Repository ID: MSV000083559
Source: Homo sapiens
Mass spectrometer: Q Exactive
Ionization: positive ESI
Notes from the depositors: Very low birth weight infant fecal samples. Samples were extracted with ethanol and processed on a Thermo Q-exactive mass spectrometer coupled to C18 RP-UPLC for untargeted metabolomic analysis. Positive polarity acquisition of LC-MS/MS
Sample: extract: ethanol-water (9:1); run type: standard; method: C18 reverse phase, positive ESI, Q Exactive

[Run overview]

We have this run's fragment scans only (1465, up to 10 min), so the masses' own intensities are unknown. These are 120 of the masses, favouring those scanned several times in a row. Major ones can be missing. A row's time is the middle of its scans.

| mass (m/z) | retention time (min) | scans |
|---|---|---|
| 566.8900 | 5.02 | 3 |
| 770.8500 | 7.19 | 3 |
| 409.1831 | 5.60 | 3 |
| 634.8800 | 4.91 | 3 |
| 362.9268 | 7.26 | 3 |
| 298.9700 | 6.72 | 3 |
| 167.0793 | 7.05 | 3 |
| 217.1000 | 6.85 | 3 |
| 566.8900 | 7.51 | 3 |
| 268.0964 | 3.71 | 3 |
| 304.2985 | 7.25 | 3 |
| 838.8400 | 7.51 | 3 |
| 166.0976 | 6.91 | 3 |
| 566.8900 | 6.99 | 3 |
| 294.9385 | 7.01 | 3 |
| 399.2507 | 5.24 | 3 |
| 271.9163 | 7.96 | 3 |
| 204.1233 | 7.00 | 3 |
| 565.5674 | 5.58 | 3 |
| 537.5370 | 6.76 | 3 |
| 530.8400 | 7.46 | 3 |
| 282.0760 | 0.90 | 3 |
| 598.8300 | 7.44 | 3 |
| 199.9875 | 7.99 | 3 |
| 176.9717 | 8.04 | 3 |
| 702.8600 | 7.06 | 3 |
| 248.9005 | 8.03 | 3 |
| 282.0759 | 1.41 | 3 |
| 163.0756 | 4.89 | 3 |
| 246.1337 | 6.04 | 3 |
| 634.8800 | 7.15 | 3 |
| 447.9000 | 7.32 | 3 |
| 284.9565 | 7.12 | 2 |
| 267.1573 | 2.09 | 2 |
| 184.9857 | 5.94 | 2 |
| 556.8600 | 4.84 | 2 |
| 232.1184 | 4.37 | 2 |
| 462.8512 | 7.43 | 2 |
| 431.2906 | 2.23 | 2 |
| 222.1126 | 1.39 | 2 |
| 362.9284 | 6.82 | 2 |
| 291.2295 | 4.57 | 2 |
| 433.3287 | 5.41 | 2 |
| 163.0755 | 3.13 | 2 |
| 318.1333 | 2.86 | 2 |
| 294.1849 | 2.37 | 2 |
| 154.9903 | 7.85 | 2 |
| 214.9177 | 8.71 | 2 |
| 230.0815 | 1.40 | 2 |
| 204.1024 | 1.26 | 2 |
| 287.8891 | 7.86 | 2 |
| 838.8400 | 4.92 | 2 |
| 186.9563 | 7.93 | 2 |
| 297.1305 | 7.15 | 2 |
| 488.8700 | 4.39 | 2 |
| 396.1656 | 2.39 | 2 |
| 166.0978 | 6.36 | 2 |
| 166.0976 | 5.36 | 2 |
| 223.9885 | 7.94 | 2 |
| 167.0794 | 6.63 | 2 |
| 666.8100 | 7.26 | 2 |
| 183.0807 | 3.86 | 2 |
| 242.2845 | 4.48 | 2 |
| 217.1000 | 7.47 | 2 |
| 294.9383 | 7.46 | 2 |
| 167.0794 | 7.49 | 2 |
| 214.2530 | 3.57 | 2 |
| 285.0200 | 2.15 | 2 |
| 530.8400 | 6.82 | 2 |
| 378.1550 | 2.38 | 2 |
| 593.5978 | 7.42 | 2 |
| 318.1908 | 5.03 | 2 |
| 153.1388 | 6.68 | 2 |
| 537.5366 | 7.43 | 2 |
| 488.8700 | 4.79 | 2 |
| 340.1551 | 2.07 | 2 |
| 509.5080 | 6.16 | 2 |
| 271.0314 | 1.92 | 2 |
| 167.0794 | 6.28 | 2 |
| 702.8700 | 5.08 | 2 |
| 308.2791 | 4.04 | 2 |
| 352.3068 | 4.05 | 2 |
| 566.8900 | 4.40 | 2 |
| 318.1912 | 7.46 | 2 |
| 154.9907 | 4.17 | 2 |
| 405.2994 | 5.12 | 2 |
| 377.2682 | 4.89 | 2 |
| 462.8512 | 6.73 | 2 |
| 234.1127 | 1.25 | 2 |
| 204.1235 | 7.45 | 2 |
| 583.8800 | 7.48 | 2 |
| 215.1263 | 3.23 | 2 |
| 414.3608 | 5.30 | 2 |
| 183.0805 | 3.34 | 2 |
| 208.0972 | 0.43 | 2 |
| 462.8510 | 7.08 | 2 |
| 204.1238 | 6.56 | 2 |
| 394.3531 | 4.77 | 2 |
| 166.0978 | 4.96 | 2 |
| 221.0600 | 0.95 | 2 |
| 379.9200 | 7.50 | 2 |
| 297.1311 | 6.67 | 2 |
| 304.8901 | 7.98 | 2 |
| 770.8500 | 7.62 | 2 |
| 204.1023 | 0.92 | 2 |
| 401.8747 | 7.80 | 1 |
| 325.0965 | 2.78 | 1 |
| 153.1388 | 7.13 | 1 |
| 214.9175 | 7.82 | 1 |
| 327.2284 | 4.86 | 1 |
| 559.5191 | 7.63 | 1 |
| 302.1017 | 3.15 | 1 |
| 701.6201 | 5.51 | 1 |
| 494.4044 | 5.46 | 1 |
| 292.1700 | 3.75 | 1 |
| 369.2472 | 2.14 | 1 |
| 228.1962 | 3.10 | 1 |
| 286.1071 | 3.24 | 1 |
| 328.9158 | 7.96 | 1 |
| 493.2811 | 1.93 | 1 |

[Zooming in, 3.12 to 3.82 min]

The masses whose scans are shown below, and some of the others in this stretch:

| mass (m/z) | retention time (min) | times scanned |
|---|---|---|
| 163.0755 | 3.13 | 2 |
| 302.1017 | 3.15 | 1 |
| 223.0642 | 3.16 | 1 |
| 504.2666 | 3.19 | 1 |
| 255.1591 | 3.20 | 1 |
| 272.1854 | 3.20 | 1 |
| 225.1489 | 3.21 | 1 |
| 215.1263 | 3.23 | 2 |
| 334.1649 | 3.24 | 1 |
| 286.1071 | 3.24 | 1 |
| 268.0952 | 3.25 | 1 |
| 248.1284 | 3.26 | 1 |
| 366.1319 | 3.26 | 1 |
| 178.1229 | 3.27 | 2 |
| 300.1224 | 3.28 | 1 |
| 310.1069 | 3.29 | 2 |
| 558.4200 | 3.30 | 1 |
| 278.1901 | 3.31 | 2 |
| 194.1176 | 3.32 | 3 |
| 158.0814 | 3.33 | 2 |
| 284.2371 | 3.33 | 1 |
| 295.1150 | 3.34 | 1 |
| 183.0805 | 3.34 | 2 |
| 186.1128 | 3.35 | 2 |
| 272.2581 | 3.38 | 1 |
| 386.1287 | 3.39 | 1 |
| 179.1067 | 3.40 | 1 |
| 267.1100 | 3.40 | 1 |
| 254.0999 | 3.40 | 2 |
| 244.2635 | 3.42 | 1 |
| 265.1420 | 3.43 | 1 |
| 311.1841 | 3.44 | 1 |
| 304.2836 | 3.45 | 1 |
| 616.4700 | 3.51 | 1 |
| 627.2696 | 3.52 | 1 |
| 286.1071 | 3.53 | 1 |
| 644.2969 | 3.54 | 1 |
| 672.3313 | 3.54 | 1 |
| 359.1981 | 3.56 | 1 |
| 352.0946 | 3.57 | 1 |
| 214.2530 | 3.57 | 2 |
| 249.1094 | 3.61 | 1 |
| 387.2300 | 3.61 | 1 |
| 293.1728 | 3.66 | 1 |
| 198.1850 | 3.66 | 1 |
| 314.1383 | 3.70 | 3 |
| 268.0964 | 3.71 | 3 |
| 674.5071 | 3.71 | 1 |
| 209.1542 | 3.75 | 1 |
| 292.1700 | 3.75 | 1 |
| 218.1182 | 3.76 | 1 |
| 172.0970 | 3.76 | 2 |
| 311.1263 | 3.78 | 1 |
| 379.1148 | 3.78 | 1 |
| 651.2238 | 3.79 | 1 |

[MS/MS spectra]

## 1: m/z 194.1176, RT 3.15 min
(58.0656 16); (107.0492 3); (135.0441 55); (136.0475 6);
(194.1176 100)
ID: [M]+ of C11H16NO2; a weak lead is (4-carboxyphenyl)methyl-trimethylazanium, C[N+](C)(C)Cc1ccc(C(=O)O)cc1 or something close to it.
Fragment ions:
  58.0656 C3H8N+
  107.0492 C7H7O+ (C4H9NO lost)
  135.0441 C8H7O2+ (C3H9N lost)
  194.1176 precursor
Structure candidates for C11H16NO2 [M]+, most likely first:
  39% (4-carboxyphenyl)methyl-trimethylazanium, C[N+](C)(C)Cc1ccc(C(=O)O)cc1
  6% (3-carboxyphenyl)methyl-trimethylazanium, C[N+](C)(C)Cc1cccc(C(=O)O)c1
  55% not listed

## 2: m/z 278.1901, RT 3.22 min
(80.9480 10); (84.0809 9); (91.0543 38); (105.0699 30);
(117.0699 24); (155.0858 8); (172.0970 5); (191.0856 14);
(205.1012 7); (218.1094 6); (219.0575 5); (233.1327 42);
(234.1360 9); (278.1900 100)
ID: Composition C20H24N+; not identified further. Class: Dibenzocycloheptenes.
Fragment ions:
  84.0809 C5H10N+
  91.0543 C7H7+
  105.0699 C8H9+
  117.0699 C9H9+
  155.0858 C12H11+
  191.0856 C15H11+ (C5H13N lost)
  205.1012 C16H13+ (C4H11N lost)
  218.1094 C17H14+•
  233.1327 C18H17+ (C2H7N lost)
  278.1900 precursor

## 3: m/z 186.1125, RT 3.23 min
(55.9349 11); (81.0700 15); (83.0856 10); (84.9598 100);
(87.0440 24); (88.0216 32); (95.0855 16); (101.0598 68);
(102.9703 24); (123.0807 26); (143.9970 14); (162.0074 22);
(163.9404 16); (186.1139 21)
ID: Tentative composition C9H16NO3+. A better scan would help confirm this. Some main peaks are unassigned, so the spectrum may be mixed.

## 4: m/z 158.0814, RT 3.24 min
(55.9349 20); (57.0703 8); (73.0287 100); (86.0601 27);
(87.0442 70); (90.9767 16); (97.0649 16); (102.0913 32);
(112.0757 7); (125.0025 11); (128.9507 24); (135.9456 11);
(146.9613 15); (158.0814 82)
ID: Tentative composition C7H12NO3+.
Fragment ions:
  57.0703 C4H9+
  73.0287 C3H5O2+ (C4H7NO lost)
  86.0601 C4H8NO+ (C3H4O2 lost)
  87.0442 C4H7O2+ (C3H5NO lost)
  97.0649 C6H9O+ (CH3NO2 lost)
  102.0913 C5H12NO+ (C2O2 lost)
  112.0757 C6H10NO+ (CH2O2 lost)
  158.0814 precursor

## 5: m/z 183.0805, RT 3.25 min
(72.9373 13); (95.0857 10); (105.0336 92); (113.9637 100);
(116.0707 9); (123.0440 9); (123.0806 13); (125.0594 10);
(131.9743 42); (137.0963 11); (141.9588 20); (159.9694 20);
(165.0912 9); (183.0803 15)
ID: C13H10O, seen as [M+H]+; assigned to Benzophenone, O=C(c1ccccc1)c1ccccc1. Some main peaks are unassigned, so the spectrum may be mixed.

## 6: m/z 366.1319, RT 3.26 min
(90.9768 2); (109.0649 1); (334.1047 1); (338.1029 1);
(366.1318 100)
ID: Tentative composition C19H21NNaO5+.

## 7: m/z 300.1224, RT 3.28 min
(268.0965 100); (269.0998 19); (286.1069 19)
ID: Likely formula C17H17NO4 ([M+H]+, ion C17H18NO4+). Class: Coumarins and derivatives.
Fragment ions:
  268.0965 C16H14NO3+ (CH4O lost)
  286.1069 C16H16NO4+ (CH2 lost)
Structure candidates for C17H17NO4 [M+H]+, most likely first:
  20% COC(=O)c1cc2cc3c4c(c2oc1=O)CCCN4CCC3 (in silico)
  80% not listed

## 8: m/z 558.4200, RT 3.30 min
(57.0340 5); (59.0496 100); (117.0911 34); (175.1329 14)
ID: C27H56O10, seen as [M+NH4]+; assigned to PPG (9), CC(O)COC(C)COC(C)COC(C)COC(C)COC(C)COC(C)COC(C)COC(C)CO. Class: Organooxygen compounds.
Fragment ions:
  57.0340 C3H5O+
  59.0496 C3H7O+
  117.0911 C6H13O2+
  175.1329 C9H19O3+
Structure candidates for C27H56O10 [M+NH4]+, most likely first:
  96% PPG (9), CC(O)COC(C)COC(C)COC(C)COC(C)COC(C)COC(C)COC(C)COC(C)CO
  4% not listed

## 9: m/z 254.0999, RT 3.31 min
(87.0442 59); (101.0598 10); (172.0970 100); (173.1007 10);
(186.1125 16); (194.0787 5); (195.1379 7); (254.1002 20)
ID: Tentatively 2-[acetyl(2-acetyloxyethyl)amino]ethyl acetate, CC(=O)OCCN(CCOC(C)=O)C(C)=O (C10H17NO5, [M+Na]+). Class: Carboxylic acids and derivatives.
Fragment ions:
  87.0442 C4H7O2+
  101.0598 C5H9O2+
  172.0970 C8H14NO3+ (C2H3NaO2 lost)
  186.1125 C9H16NO3+ (CHNaO2 lost)
  194.0787 C8H13NNaO3+ (C2H4O2 lost)
  254.1002 precursor
Structure candidates for C10H17NO5 [M+Na]+, most likely first:
  64% 2-[acetyl(2-acetyloxyethyl)amino]ethyl acetate, CC(=O)OCCN(CCOC(C)=O)C(C)=O
  36% not listed

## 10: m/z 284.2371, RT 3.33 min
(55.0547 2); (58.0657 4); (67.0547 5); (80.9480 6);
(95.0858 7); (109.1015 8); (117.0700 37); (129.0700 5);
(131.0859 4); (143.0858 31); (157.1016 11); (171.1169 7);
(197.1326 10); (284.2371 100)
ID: Likely formula C20H29N ([M+H]+, ion C20H30N+).
Fragment ions:
  55.0547 C4H7+
  58.0657 C3H8N+
  67.0547 C5H7+
  95.0858 C7H11+
  109.1015 C8H13+
  117.0700 C9H9+
  129.0700 C10H9+
  131.0859 C10H11+
  143.0858 C11H11+
  157.1016 C12H13+
  171.1169 C13H15+
  197.1326 C15H17+ (C5H13N lost)
  284.2371 precursor
Structure candidates for C20H29N [M+H]+, most likely first:
  28% CN(C)CCC=C1c2ccccc2CCC2CCCCC12
  72% not listed

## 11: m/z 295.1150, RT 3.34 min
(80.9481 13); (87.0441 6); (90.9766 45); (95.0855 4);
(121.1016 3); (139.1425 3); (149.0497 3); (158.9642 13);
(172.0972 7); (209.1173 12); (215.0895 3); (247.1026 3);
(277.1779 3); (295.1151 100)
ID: Low-mass fragments fit 121.1016 C9H13+, 95.0855 C7H11+, 87.0441 C4H7O2+.

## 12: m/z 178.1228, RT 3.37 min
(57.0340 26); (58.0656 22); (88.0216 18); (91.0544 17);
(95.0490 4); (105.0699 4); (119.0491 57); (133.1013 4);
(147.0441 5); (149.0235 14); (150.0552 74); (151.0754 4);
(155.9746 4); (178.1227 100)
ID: Likely formula C11H15NO ([M+H]+, ion C11H16NO+).
Fragment ions:
  57.0340 C3H5O+
  58.0656 C3H8N+
  91.0544 C7H7+ (C4H9NO lost)
  95.0490 C6H7O+ (C5H9N lost)
  105.0699 C8H9+ (C3H7NO lost)
  119.0491 C8H7O+ (C3H9N lost)
  133.1013 C10H13+ (CH3NO lost)
  178.1227 precursor

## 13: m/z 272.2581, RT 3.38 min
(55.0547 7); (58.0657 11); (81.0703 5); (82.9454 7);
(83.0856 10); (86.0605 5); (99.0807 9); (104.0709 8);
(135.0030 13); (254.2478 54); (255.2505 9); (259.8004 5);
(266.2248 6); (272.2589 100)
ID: Likely formula C16H33NO2 ([M+H]+, ion C16H34NO2+).
Fragment ions:
  55.0547 C4H7+
  58.0657 C3H8N+
  81.0703 C6H9+
  83.0856 C6H11+
  86.0605 C4H8NO+
  99.0807 C6H11O+
  104.0709 C4H10NO2+
  254.2478 C16H32NO+ (H2O lost)
  272.2589 precursor
Structure candidates for C16H33NO2 [M+H]+, most likely first:
  6% 3-dehydrohexadecasphinganine, CCCCCCCCCCCCCC(=O)C(N)CO
  4% 3-hydroxyhexadecanamide, CCCCCCCCCCCCCC(O)CC(N)=O (in silico)
  90% not listed

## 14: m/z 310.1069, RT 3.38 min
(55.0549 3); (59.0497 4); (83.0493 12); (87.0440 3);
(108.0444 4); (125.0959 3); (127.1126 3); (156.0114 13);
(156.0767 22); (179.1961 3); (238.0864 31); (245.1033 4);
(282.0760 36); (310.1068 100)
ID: Tentative composition C18H16NO4+.
Fragment ions:
  55.0549 C4H7+
  59.0497 C3H7O+
  83.0493 C5H7O+
  87.0440 C4H7O2+
  108.0444 C6H6NO+
  238.0864 C15H12NO2+ (C3H4O2 lost)
  282.0760 C16H12NO4+ (C2H4 lost)
  310.1068 precursor
Structure candidates for C18H15NO4 [M+H]+, most likely first:
  7% ethyl 4-(1,3-dioxo-4H-isoquinolin-2-yl)benzoate, CCOC(=O)c1ccc(N2C(=O)Cc3ccccc3C2=O)cc1
  3% ethyl 4-[(2-oxochromen-4-yl)amino]benzoate, CCOC(=O)c1ccc(Nc2cc(=O)oc3ccccc23)cc1
  90% not listed

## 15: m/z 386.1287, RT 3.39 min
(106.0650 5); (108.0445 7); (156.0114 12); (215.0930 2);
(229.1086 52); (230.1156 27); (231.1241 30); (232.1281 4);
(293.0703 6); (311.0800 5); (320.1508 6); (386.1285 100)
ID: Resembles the [M+H]+ spectrum of Sulfapyrazole (Cc1cc(NS(=O)(=O)c2ccc(N)cc2)n(-c2ccccc2)n1, m/z 329.1067); the precursor differs by +C2H3NO. (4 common, 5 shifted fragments) That gives C18H19N5O3S ([M+H]+). The formula is firmer than the structure.
Fragment ions:
  106.0650 C7H8N+
  108.0445 C6H6NO+
  156.0114 C6H6NO2S+
  215.0930 C11H11N4O+
  229.1086 C12H13N4O+
  230.1156 C12H14N4O+•
  231.1241 C12H15N4O+
  293.0703 C12H13N4O3S+ (C6H7N lost)
  386.1285 precursor

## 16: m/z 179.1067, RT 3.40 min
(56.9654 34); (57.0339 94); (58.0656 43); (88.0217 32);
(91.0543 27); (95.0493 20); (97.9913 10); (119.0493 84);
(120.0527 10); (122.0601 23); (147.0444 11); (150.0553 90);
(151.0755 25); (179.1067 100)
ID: Likely formula C11H14O2 ([M+H]+, ion C11H15O2+).

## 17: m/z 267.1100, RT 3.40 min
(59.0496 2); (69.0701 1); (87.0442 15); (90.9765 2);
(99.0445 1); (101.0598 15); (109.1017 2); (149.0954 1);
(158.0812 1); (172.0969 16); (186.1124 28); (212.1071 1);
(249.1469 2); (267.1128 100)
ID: Low-mass fragments fit 109.1017 C8H13+, 87.0442 C4H7O2+, 59.0496 C3H7O+. Tentative formulas, best first: C11H15N4O4+ 0.15; C9H20N2O5P+ 0.09.

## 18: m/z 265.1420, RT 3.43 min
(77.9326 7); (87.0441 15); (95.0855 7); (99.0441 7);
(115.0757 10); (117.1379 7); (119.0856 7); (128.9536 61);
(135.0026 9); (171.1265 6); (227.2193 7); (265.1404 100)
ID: Tentative composition C13H22NaO4+. A better scan would help confirm this.

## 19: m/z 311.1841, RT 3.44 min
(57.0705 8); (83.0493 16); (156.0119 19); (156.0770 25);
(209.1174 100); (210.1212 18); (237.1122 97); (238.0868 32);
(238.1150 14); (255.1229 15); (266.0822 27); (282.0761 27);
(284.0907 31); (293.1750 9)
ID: Likely formula C17H26O5 ([M+H]+, ion C17H27O5+). A better scan would help confirm this.
Fragment ions:
  57.0705 C4H9+
  83.0493 C5H7O+
  209.1174 C12H17O3+
  237.1122 C13H17O4+ (C4H10O lost)
  255.1229 C13H19O5+ (C4H8 lost)
  293.1750 C17H25O4+ (H2O lost)

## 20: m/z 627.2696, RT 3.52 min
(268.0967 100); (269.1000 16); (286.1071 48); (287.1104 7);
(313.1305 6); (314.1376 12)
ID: Composition C36H39N2O8+; not identified further. Class: Coumarins and derivatives.
Fragment ions:
  268.0967 C16H14NO3+
  286.1071 C16H16NO4+
  314.1376 C18H20NO4+

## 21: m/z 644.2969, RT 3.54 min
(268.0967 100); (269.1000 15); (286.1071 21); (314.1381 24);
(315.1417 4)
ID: [2M+NH4]+ of C18H19NO4, probably Coumarin 314, CCOC(=O)c1cc2cc3c4c(c2oc1=O)CCCN4CCC3. Class: Coumarins and derivatives. Another ion of the same compound would help confirm this.
Fragment ions:
  268.0967 C16H14NO3+
  286.1071 C16H16NO4+
  314.1381 C18H20NO4+

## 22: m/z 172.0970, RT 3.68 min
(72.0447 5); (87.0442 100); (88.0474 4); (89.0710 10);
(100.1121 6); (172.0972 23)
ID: Composition C8H14NO3+; not identified further.
Fragment ions:
  72.0447 C3H6NO+
  87.0442 C4H7O2+ (C4H7NO lost)
  100.1121 C6H14N+ (C2O3 lost)
  172.0972 precursor

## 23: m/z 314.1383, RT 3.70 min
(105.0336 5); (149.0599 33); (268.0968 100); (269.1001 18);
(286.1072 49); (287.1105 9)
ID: C18H19NO4, seen as [M+H]+; assigned to Coumarin 314, CCOC(=O)c1cc2cc3c4c(c2oc1=O)CCCN4CCC3. Class: Coumarins and derivatives.
Fragment ions:
  105.0336 C7H5O+
  149.0599 C9H9O2+
  268.0968 C16H14NO3+ (C2H6O lost)
  286.1072 C16H16NO4+ (C2H4 lost)
Structure candidates for C18H19NO4 [M+H]+, most likely first:
  95% Coumarin 314, CCOC(=O)c1cc2cc3c4c(c2oc1=O)CCCN4CCC3
  5% not listed

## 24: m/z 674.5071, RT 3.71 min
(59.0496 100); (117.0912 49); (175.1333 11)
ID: C33H68O12, seen as [M+NH4]+; assigned to PPG (11), CC(O)COC(C)COC(C)COC(C)COC(C)COC(C)COC(C)COC(C)COC(C)COC(C)COC(C)CO. Class: Organooxygen compounds.
Fragment ions:
  59.0496 C3H7O+
  117.0912 C6H13O2+
  175.1333 C9H19O3+
Structure candidates for C33H68O12 [M+NH4]+, most likely first:
  93% PPG (11), CC(O)COC(C)COC(C)COC(C)COC(C)COC(C)COC(C)COC(C)COC(C)COC(C)COC(C)CO
  7% not listed

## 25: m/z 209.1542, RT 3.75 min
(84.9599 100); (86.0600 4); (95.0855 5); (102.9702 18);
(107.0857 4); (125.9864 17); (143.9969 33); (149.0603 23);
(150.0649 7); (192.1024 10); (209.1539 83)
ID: Tentative composition C13H21O2+. A better scan would help confirm this. Some main peaks are unassigned, so the spectrum may be mixed.

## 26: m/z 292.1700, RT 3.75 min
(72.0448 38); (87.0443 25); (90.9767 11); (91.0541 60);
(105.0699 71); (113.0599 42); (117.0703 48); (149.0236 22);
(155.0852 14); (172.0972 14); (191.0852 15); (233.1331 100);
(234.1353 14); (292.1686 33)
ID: Likely formula C20H21NO ([M+H]+, ion C20H22NO+).
Fragment ions:
  72.0448 C3H6NO+
  91.0541 C7H7+
  105.0699 C8H9+
  117.0703 C9H9+
  155.0852 C12H11+
  191.0852 C15H11+
  233.1331 C18H17+ (C2H5NO lost)
  292.1686 precursor
Structure candidates for C20H21NO [M+H]+, most likely first:
  31% CN(C=O)CCC=C1c2ccccc2CCc2ccccc21
  9% CC(=O)NCCC=C1c2ccccc2CCc2ccccc21 (in silico)
  60% not listed

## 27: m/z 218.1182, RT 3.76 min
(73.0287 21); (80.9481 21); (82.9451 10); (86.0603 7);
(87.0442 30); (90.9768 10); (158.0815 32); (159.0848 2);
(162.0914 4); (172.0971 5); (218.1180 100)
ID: Low-mass fragments fit 87.0442 C4H7O2+, 86.0603 C4H8NO+, 73.0287 C3H5O2+.

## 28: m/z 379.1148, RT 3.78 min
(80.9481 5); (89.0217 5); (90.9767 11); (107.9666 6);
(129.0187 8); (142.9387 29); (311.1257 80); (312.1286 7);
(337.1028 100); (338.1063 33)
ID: Tentative composition C20H20NaO6+. A better scan would help confirm this.
Fragment ions:
  129.0187 C5H5O4+
  337.1028 C18H18NaO5+ (C2H2O lost)

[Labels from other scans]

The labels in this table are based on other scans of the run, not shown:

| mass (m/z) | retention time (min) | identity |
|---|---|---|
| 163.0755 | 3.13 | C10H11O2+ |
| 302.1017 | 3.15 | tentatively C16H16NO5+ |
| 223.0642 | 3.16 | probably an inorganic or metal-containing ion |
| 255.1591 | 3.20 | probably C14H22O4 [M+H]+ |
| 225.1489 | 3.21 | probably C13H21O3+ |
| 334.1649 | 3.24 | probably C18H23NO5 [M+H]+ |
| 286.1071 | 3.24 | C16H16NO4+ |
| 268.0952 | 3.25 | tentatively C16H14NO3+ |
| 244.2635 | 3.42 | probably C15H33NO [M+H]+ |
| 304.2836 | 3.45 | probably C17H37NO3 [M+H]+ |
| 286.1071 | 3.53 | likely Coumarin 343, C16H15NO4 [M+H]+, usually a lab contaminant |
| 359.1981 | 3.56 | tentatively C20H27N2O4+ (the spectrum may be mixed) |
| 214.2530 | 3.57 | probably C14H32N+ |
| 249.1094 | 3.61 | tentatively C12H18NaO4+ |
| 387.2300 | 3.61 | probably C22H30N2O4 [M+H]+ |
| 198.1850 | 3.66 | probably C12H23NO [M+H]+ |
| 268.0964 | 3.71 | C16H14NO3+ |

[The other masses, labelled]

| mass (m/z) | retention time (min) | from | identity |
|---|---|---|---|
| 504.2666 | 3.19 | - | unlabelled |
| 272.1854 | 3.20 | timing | probably [M+NH4]+ of the molecule that gives 255.1591 (C14H22O4) |
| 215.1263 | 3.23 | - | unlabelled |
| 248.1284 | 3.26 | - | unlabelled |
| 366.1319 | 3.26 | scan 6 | tentatively C19H21NNaO5+ |
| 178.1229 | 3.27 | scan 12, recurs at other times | probably C11H15NO [M+H]+ (perhaps background, or a peak's tail) |
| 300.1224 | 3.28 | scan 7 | probably C17H17NO4 [M+H]+ |
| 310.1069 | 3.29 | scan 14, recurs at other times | tentatively C18H16NO4+ (perhaps background, or a peak's tail) |
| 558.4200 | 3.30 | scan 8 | PPG (9), C27H56O10 [M+NH4]+, usually a lab contaminant |
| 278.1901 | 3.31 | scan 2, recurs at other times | C20H24N+ (perhaps background, or a peak's tail) |
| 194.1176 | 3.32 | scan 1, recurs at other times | tentatively (4-carboxyphenyl)methyl-trimethylazanium or an isomer, C11H16NO2 [M]+, usually a lab contaminant (perhaps background, or a peak's tail) |
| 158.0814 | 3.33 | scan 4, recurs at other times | tentatively C7H12NO3+ (perhaps background, or a peak's tail) |
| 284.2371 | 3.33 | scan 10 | probably C20H29N [M+H]+ |
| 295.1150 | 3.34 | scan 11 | unlabelled |
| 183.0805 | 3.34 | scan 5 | likely Benzophenone, C13H10O [M+H]+ (the spectrum may be mixed), usually a lab contaminant |
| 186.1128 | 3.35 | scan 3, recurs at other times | tentatively C9H16NO3+ (the spectrum may be mixed) (perhaps background, or a peak's tail) |
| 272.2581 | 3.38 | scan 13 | probably C16H33NO2 [M+H]+ |
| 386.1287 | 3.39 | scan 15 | probably C18H19N5O3S [M+H]+ |
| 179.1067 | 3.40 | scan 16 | probably C11H14O2 [M+H]+ |
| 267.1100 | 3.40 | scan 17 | unlabelled |
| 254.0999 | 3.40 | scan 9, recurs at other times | tentatively 2-[acetyl(2-acetyloxyethyl)amino]ethyl acetate, C10H17NO5 [M+Na]+, usually a lab contaminant (perhaps background, or a peak's tail) |
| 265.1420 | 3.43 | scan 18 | tentatively C13H22NaO4+ |
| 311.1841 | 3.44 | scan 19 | probably C17H26O5 [M+H]+ |
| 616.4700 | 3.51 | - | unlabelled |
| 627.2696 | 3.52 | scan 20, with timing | probably [2M+H]+ of the molecule that gives 644.2969 (likely Coumarin 314), usually a lab contaminant |
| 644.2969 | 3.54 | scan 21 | likely Coumarin 314, C18H19NO4 [2M+NH4]+, usually a lab contaminant |
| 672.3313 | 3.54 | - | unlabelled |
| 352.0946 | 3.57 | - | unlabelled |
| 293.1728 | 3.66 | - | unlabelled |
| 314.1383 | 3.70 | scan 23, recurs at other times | Coumarin 314, C18H19NO4 [M+H]+, usually a lab contaminant (perhaps background, or a peak's tail) |
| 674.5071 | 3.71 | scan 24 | PPG (11), C33H68O12 [M+NH4]+, usually a lab contaminant |
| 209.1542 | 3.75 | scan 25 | tentatively C13H21O2+ (the spectrum may be mixed) |
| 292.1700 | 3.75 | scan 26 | probably C20H21NO [M+H]+ |
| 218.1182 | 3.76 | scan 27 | unlabelled |
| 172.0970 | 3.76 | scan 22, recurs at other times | C8H14NO3+ (perhaps background, or a peak's tail) |
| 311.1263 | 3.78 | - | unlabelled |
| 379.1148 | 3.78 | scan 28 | tentatively C20H20NaO6+ |
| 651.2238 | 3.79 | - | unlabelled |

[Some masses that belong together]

- At 3.20 min, 2 masses probably come from one molecule, C14H22O4: 255.1591 [M+H]+ and 272.1854 [M+NH4]+.
- At 3.54 min, 2 masses probably come from one molecule, likely Coumarin 314 (C18H19NO4), usually a lab contaminant: 644.2969 [2M+NH4]+ and 627.2696 [2M+H]+.